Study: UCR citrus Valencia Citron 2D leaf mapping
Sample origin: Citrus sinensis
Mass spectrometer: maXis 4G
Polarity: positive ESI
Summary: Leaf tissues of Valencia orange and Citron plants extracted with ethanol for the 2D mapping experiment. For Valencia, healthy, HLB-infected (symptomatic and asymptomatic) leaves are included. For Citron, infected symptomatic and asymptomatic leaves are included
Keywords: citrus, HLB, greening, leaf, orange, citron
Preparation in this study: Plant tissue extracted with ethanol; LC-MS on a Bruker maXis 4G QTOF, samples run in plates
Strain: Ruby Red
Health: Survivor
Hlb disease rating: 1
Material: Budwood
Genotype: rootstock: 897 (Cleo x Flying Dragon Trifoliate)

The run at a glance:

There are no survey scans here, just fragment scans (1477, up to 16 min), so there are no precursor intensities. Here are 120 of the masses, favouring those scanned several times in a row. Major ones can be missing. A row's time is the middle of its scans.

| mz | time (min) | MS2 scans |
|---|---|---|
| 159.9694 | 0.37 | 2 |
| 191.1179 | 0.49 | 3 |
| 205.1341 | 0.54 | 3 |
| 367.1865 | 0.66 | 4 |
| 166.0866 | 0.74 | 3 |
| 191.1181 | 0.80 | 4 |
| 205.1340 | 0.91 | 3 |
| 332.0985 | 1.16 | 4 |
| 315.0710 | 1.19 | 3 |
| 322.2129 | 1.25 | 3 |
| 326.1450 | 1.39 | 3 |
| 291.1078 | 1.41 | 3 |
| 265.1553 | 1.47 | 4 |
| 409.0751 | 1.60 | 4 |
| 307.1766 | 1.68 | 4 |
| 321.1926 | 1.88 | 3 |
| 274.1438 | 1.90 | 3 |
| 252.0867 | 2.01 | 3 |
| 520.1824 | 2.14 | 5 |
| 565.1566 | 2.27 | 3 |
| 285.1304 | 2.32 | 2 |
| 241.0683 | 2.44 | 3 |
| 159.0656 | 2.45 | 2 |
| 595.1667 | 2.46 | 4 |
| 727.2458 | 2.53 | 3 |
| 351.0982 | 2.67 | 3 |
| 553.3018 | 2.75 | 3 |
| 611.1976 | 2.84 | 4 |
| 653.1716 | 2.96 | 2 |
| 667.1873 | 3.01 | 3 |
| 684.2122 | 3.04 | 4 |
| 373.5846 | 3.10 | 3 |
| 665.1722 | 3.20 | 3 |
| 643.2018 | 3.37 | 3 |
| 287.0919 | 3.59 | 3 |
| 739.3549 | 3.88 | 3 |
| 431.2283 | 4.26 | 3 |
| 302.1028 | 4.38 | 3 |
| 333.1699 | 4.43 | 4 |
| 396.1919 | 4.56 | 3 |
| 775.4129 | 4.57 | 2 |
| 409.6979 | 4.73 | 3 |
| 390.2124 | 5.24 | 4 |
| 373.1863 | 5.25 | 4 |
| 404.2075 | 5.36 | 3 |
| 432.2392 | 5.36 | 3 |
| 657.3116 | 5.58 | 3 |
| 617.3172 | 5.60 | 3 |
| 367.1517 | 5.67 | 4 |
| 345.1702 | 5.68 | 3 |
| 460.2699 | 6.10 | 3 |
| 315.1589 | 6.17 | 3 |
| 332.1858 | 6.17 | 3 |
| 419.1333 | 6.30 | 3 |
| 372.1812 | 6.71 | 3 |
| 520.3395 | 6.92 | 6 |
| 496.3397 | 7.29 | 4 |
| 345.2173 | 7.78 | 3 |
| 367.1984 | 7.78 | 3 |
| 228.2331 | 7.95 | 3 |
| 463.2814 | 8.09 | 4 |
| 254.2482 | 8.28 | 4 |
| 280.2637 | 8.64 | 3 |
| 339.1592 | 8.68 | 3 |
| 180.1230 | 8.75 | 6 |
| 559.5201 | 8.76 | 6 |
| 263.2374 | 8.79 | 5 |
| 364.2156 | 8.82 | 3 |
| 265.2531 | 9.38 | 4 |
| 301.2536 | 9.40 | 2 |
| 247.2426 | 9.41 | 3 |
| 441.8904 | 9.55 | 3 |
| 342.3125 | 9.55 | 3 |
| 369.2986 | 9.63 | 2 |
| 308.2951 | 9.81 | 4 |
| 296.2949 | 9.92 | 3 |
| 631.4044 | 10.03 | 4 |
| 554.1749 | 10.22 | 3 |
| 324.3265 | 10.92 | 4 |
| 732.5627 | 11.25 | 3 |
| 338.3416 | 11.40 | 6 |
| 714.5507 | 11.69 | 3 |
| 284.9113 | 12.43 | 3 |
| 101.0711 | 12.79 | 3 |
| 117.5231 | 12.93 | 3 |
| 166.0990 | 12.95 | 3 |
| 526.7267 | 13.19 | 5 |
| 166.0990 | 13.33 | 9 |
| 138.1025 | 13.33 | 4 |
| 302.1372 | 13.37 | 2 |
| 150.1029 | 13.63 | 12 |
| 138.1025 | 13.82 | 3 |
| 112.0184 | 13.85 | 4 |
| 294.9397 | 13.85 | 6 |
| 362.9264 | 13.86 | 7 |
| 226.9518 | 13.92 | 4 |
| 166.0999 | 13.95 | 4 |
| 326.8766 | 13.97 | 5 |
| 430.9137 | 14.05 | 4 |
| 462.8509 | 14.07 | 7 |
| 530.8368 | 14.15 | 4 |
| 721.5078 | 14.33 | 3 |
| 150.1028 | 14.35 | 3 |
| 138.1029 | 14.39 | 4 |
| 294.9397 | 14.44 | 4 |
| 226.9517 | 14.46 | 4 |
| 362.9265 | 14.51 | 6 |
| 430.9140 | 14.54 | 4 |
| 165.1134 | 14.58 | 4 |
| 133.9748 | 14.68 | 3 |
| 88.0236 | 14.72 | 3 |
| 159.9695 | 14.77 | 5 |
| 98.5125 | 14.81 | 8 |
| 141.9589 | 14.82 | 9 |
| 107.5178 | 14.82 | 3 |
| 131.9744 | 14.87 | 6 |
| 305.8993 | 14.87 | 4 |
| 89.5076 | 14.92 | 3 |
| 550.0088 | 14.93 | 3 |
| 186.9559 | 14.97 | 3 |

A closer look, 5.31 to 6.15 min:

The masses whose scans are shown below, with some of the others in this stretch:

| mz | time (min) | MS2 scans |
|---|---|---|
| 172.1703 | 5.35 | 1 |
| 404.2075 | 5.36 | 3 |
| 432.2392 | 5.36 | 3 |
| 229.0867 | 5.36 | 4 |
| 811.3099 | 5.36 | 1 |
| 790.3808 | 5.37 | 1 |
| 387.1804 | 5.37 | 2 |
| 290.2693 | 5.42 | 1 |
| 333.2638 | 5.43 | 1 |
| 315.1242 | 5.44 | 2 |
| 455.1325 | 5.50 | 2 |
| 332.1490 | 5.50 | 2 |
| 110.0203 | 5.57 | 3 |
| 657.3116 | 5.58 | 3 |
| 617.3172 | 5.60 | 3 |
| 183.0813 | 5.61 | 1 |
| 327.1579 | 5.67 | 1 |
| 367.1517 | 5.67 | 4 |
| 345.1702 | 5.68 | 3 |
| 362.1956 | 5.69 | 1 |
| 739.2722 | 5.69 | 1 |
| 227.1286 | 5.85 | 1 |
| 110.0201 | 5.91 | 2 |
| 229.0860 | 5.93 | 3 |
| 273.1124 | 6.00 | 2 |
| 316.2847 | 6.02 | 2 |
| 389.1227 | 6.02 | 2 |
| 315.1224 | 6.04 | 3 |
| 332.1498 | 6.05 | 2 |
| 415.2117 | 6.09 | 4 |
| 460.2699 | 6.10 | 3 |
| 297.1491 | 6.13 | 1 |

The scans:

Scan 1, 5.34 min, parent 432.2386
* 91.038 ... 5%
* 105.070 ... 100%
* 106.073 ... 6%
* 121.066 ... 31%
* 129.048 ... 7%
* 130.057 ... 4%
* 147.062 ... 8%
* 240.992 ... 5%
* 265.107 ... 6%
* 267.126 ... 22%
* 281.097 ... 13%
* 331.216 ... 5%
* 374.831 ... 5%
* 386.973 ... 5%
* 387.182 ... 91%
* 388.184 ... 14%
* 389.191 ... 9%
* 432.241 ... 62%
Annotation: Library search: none. Formula: undetermined. Neutral losses: C2H7N to 387.182. By mass alone: 105.070 C8H9+, 91.038 C3H7O3+.

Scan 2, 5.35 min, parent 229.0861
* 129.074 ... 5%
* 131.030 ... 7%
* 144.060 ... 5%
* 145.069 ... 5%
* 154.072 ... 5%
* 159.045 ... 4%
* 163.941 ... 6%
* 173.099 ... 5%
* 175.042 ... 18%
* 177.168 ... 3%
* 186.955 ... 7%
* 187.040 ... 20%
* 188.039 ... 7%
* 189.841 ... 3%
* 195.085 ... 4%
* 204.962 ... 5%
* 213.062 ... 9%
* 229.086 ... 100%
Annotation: Ion formula C14H13O3+; adduct and structure open. A better scan would help confirm this.

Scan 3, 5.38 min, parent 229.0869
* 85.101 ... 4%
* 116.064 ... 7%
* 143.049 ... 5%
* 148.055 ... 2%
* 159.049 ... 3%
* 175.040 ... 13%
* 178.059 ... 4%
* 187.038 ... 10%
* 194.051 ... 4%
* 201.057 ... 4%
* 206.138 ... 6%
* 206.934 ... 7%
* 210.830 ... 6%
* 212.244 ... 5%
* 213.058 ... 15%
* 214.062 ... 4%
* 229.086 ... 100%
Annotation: Ion formula C14H13O3+; adduct and structure open. A better scan would help confirm this.

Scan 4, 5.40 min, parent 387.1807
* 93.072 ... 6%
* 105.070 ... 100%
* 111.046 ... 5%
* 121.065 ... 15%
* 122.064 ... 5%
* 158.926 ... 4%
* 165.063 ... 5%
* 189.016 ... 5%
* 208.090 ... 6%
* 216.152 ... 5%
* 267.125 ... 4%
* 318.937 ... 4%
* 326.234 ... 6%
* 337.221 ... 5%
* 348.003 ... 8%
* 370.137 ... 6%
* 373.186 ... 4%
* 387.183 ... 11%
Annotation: Ion formula probably C22H27O6+.
Chance of each structure for C22H26O6 [M+H]+:
- Cc1ccc(C2OC3COC(c4ccc(C)cc4)OC3C(C(O)CO)O2)cc1: 0.48
- other: 0.52
Peak formulas, by exact mass:
- 387.183: C22H27O6+ precursor
- 121.065: C8H9O+
- 105.070: C8H9+

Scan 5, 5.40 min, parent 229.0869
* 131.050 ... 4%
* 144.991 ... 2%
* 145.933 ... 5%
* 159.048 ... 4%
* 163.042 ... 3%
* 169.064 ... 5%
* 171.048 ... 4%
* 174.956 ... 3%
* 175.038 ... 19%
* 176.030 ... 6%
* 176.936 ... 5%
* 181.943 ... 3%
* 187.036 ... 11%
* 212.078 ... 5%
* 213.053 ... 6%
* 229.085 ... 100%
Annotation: Likely formula C14H12O3 ([M+H]+, ion C14H13O3+).

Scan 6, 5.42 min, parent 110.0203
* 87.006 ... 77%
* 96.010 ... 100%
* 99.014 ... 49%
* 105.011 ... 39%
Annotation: Likely inorganic or metal-containing ion. A better scan would help confirm this.

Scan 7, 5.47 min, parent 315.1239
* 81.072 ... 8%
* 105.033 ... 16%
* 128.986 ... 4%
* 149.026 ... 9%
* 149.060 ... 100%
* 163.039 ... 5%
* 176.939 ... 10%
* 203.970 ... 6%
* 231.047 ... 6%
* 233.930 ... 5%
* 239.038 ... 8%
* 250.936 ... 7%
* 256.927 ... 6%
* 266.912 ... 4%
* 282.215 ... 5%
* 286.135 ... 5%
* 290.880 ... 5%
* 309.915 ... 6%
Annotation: Tentatively Diethylene glycol dibenzoate, O=C(OCCOCCOC(=O)c1ccccc1)c1ccccc1 (C18H18O5, [M+H]+).
Chance of each structure for C18H18O5 [M+H]+:
- Diethylene glycol dibenzoate, O=C(OCCOCCOC(=O)c1ccccc1)c1ccccc1: 0.68
- other: 0.32
Peak formulas, by exact mass:
- 163.039: C9H7O3+
- 149.060: C9H9O2+
- 105.033: C7H5O+

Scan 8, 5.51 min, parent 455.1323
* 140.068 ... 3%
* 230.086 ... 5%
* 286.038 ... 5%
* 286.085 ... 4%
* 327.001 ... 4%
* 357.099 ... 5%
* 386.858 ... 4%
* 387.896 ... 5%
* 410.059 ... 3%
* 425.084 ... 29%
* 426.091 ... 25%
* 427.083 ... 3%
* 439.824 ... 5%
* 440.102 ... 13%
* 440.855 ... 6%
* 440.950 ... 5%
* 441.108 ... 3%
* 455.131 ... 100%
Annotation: Ion formula probably C22H24NaO9+. A better scan would help confirm this.

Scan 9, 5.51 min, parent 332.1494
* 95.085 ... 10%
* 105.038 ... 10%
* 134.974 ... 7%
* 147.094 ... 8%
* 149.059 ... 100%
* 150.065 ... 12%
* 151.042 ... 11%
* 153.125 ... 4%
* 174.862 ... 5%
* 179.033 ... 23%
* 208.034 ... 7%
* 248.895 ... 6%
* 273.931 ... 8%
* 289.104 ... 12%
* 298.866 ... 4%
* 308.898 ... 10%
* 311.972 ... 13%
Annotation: Ion formula probably C18H22NO5+.
Chance of each structure for C18H18O5 [M+NH4]+:
- Diethylene glycol dibenzoate, O=C(OCCOCCOC(=O)c1ccccc1)c1ccccc1: 0.15
- other: 0.85
Peak formulas, by exact mass:
- 179.033: C9H7O4+
- 149.059: C9H9O2+
- 95.085: C7H11+

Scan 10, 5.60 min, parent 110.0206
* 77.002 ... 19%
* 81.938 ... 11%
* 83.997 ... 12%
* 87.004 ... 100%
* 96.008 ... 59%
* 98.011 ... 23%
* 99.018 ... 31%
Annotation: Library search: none. Formula: undetermined.

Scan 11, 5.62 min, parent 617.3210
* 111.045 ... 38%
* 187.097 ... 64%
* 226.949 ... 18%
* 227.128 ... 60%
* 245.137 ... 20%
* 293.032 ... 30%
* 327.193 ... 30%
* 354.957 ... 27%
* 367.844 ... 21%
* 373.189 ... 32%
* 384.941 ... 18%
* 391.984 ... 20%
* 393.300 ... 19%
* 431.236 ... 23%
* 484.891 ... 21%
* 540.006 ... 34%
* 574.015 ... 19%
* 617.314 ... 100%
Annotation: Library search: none. Candidate ion formulas, none certain: C27H55O11P2+ 0.08. By mass alone: 111.045 C6H7O2+.

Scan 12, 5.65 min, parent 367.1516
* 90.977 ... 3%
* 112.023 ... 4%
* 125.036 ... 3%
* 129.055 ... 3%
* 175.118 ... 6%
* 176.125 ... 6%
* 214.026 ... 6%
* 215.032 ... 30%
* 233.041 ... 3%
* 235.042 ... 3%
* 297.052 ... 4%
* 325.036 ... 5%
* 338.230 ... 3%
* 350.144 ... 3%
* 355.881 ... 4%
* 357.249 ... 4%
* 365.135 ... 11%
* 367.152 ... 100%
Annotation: Ion formula probably C20H24NaO5+.

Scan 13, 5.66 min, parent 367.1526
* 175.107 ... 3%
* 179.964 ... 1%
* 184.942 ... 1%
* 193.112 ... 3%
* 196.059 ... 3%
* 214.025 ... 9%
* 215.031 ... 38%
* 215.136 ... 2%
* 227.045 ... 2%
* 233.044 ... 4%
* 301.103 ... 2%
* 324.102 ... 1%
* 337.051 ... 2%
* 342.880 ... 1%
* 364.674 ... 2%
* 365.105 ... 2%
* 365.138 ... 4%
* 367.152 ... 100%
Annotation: Likely formula C20H24O5 ([M+Na]+, ion C20H24NaO5+).
Peak formulas, by exact mass:
- 367.152: C20H24NaO5+ precursor
- 301.103: C15H18NaO5+ (loss of C5H6)
- 215.031: C10H8NaO4+

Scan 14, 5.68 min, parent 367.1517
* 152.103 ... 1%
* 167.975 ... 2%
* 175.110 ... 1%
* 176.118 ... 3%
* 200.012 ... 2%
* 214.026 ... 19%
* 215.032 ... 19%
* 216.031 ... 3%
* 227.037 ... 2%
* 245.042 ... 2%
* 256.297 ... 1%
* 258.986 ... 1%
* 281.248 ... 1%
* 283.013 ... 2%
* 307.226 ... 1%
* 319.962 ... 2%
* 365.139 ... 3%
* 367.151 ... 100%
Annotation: Likely formula C20H24O5 ([M+Na]+, ion C20H24NaO5+).
Chance of each structure for C20H24O5 [M+Na]+:
- C=C(C)C(O)CCC(C)=CCOc1cc2oc(=O)ccc2cc1OC: 0.10
- COc1c(OCC=C(C)CCC2OC2(C)C)ccc2ccc(=O)oc12: 0.06
- C=C(C)C(O)CCC(C)=CCOc1ccc2ccc(=O)oc2c1OC: 0.04
- other: 0.80
Peak formulas, by exact mass:
- 367.151: C20H24NaO5+ precursor
- 245.042: C11H10NaO5+
- 215.032: C10H8NaO4+
- 175.110: C10H16NaO+

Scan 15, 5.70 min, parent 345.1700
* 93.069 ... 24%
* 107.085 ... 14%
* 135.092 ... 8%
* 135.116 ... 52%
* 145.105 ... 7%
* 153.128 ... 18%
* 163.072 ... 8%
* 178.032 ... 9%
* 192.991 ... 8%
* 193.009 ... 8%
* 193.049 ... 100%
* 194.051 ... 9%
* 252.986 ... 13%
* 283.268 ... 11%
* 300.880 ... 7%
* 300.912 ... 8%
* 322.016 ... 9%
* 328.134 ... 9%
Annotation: Comes out with scan 13, and together they fit one molecule, C20H24O5, as [M+Na]+ there and [M+H]+ here. That would make the ion C20H25O5+.
Peak formulas, by exact mass:
- 193.049: C10H9O4+
- 153.128: C10H17O+
- 135.116: C10H15+
- 107.085: C8H11+
- 93.069: C7H9+

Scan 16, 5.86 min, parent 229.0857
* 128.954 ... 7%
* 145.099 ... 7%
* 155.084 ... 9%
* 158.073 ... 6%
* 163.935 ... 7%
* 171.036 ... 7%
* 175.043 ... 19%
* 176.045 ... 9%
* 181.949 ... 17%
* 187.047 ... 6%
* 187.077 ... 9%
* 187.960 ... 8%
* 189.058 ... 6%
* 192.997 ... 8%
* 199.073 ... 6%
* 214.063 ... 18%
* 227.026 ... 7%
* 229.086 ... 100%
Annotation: Ion formula probably C14H13O3+.

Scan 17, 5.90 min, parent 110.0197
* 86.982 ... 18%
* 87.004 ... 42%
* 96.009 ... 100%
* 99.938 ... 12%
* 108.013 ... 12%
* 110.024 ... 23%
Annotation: Likely inorganic or metal-containing ion. A better scan would help confirm this.

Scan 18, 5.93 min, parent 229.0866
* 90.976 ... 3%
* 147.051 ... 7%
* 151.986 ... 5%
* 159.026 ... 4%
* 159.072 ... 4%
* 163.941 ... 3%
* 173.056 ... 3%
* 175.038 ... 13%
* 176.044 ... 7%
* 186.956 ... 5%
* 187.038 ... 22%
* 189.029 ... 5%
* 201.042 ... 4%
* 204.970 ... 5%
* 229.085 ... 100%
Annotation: Ion formula C14H13O3+; adduct and structure open. A better scan would help confirm this.

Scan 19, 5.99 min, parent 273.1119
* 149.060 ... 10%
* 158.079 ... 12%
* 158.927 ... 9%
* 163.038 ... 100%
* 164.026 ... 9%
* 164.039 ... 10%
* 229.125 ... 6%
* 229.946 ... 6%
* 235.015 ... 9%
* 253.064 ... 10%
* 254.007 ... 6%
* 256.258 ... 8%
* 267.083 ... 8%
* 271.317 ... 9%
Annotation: Ion formula probably C16H17O4+. A better scan would help confirm this.
Peak formulas, by exact mass:
- 163.038: C9H7O3+
- 149.060: C9H9O2+

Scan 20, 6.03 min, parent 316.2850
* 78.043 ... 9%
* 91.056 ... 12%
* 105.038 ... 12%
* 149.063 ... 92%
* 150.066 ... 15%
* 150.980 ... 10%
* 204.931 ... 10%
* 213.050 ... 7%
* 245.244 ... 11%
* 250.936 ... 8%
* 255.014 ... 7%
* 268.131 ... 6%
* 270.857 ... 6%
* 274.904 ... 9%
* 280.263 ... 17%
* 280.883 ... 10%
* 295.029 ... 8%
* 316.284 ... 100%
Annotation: Ion formula C18H38NO3+; adduct and structure open. A better scan would help confirm this. Some main peaks are unassigned, so the spectrum may be mixed.

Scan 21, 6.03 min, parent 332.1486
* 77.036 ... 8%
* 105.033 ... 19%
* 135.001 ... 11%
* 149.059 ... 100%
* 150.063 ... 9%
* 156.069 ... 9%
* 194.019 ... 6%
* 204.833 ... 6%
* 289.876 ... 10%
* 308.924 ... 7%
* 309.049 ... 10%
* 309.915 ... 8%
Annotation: Likely Diethylene glycol dibenzoate, O=C(OCCOCCOC(=O)c1ccccc1)c1ccccc1 (C18H18O5, [M+NH4]+). A better scan would help confirm this.
Chance of each structure for C18H18O5 [M+NH4]+:
- Diethylene glycol dibenzoate, O=C(OCCOCCOC(=O)c1ccccc1)c1ccccc1: 0.78
- other: 0.22
Peak formulas, by exact mass:
- 149.059: C9H9O2+ (*CCOC(=O)c1ccccc1)
- 105.033: C7H5O+ benzoyl

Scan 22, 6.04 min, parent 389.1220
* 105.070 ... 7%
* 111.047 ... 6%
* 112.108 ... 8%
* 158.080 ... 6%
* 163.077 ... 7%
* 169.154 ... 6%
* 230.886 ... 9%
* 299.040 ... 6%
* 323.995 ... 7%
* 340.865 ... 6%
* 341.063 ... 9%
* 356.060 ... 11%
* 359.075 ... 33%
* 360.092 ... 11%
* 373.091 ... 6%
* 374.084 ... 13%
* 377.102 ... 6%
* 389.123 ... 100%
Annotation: Ion formula C20H21O8+; adduct and structure open. A better scan would help confirm this.

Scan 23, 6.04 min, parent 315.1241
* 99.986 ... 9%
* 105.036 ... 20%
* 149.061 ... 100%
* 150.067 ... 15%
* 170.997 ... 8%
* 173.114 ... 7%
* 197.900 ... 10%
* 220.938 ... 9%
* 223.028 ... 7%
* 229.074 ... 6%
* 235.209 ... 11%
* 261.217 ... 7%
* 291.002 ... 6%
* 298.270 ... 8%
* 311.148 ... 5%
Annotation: Ion formula probably C18H19O5+. A better scan would help confirm this.
Chance of each structure for C18H18O5 [M+H]+:
- Diethylene glycol dibenzoate, O=C(OCCOCCOC(=O)c1ccccc1)c1ccccc1: 0.10
- other: 0.90
Peak formulas, by exact mass:
- 149.061: C9H9O2+

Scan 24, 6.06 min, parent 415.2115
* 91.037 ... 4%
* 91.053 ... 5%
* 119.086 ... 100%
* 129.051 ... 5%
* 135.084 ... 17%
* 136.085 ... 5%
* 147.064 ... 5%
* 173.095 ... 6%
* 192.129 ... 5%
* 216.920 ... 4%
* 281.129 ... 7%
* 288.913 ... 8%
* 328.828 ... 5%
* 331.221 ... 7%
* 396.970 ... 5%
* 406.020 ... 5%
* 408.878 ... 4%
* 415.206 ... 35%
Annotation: Likely formula C24H30O6 ([M+H]+, ion C24H31O6+).
Chance of each structure for C24H30O6 [M+H]+:
- Dimethyldibenzylidene sorbitol, Cc1ccc(C2OC3COC(c4ccc(C)c(C)c4)OC3C(C(O)CO)O2)cc1C: 0.19
- CCc1ccc(C2OC3COC(c4ccc(CC)cc4)OC3C(C(O)CO)O2)cc1: 0.13
- other: 0.68
Peak formulas, by exact mass:
- 173.095: C12H13O+
- 147.064: C6H11O4+
- 119.086: C9H11+
- 91.053: C7H7+

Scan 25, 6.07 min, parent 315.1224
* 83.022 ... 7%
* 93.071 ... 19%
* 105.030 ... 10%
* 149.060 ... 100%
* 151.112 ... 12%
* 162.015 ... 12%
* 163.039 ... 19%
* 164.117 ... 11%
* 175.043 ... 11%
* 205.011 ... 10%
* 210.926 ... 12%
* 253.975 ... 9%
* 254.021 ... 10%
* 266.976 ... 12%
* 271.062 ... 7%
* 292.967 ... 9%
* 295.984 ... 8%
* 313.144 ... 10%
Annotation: Ion formula probably C18H19O5+.
Chance of each structure for C18H18O5 [M+H]+:
- Diethylene glycol dibenzoate, O=C(OCCOCCOC(=O)c1ccccc1)c1ccccc1: 0.36
- other: 0.64
Peak formulas, by exact mass:
- 271.062: C15H11O5+ (loss of C3H8)
- 163.039: C9H7O3+
- 151.112: C10H15O+
- 149.060: C9H9O2+
- 93.071: C7H9+

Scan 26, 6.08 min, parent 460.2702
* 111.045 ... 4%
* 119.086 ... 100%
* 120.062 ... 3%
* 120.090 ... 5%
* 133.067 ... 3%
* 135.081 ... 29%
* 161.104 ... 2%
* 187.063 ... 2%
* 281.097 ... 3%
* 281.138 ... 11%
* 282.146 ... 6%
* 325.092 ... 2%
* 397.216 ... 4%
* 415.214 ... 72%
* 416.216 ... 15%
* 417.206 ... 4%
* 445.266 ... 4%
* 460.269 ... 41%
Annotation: Ion formula probably C26H38NO6+.
Peak formulas, by exact mass:
- 460.269: C26H38NO6+ precursor
- 415.214: C24H31O6+ (loss of C2H7N)
- 281.138: C15H21O5+
- 135.081: C9H11O+
- 119.086: C9H11+
- 111.045: C6H7O2+

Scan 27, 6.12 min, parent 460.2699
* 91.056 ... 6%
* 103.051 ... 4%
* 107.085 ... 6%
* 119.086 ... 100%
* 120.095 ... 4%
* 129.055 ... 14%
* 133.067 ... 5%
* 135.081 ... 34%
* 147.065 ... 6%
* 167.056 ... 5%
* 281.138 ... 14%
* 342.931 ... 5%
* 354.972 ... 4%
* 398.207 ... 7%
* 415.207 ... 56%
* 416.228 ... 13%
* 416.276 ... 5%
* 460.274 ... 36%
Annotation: Ion formula probably C26H38NO6+.
Peak formulas, by exact mass:
- 460.274: C26H38NO6+ precursor
- 416.276: C25H38NO4+ (loss of CO2)
- 281.138: C15H21O5+
- 167.056: C5H11O6+
- 147.065: C6H11O4+
- 135.081: C9H11O+
- 129.055: C6H9O3+
- 119.086: C9H11+
- 107.085: C8H11+

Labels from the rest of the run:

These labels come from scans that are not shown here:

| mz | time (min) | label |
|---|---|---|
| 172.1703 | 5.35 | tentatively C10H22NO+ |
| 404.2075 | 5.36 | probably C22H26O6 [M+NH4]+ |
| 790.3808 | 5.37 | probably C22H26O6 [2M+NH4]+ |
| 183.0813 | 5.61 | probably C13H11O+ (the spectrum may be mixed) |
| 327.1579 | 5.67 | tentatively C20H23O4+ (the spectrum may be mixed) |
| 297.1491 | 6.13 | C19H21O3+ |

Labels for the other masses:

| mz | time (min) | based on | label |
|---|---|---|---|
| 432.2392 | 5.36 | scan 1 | unknown |
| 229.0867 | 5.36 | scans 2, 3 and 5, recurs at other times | probably C14H12O3 [M+H]+ (perhaps background, or a peak's tail) |
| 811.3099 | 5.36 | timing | probably [2M+K]+ of the molecule that gives 790.3808 (C22H26O6) |
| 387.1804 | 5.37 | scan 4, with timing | probably [M+H]+ of the molecule that gives 404.2075 (C22H26O6) |
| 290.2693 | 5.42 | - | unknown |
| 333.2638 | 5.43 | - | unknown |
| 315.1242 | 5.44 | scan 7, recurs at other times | tentatively Diethylene glycol dibenzoate, C18H18O5 [M+H]+, usually a lab contaminant (perhaps background, or a peak's tail) |
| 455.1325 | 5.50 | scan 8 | tentatively C22H24NaO9+ |
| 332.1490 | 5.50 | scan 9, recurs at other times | tentatively C18H22NO5+ (perhaps background, or a peak's tail) |
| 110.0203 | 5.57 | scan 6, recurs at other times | probably an inorganic or metal-containing ion (perhaps background, or a peak's tail) |
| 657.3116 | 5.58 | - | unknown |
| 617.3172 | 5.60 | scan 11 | unknown |
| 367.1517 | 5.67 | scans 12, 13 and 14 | probably C20H24O5 [M+Na]+ |
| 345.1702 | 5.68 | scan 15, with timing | probably [M+H]+ of the molecule that gives 367.1517 (C20H24O5) |
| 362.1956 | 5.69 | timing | probably [M+NH4]+ of the molecule that gives 367.1517 (C20H24O5) |
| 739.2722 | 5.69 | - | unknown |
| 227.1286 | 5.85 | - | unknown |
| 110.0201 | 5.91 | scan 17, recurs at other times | probably an inorganic or metal-containing ion (perhaps background, or a peak's tail) |
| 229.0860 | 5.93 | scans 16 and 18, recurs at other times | tentatively C14H13O3+ (perhaps background, or a peak's tail) |
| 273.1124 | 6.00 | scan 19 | tentatively C16H17O4+ |
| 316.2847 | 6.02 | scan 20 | probably C18H38NO3+ (the spectrum may be mixed) |
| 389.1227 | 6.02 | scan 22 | probably C20H21O8+ |
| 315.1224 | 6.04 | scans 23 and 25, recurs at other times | tentatively C18H19O5+ (perhaps background, or a peak's tail) |
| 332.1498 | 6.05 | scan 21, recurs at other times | likely Diethylene glycol dibenzoate, C18H18O5 [M+NH4]+, usually a lab contaminant (perhaps background, or a peak's tail) |
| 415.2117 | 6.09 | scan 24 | probably C24H30O6 [M+H]+ |
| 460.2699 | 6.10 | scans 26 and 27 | tentatively C26H38NO6+ |

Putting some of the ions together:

- At 5.36 min, 2 masses probably come from one molecule, C22H26O6: 404.2075 [M+NH4]+ and 387.1804 [M+H]+.
- At 5.37 min, 2 masses probably come from one molecule, C22H26O6: 790.3808 [2M+NH4]+ and 811.3099 [2M+K]+.
- At 5.67 min, 3 masses probably come from one molecule, C20H24O5: 367.1517 [M+Na]+, 345.1702 [M+H]+ and 362.1956 [M+NH4]+.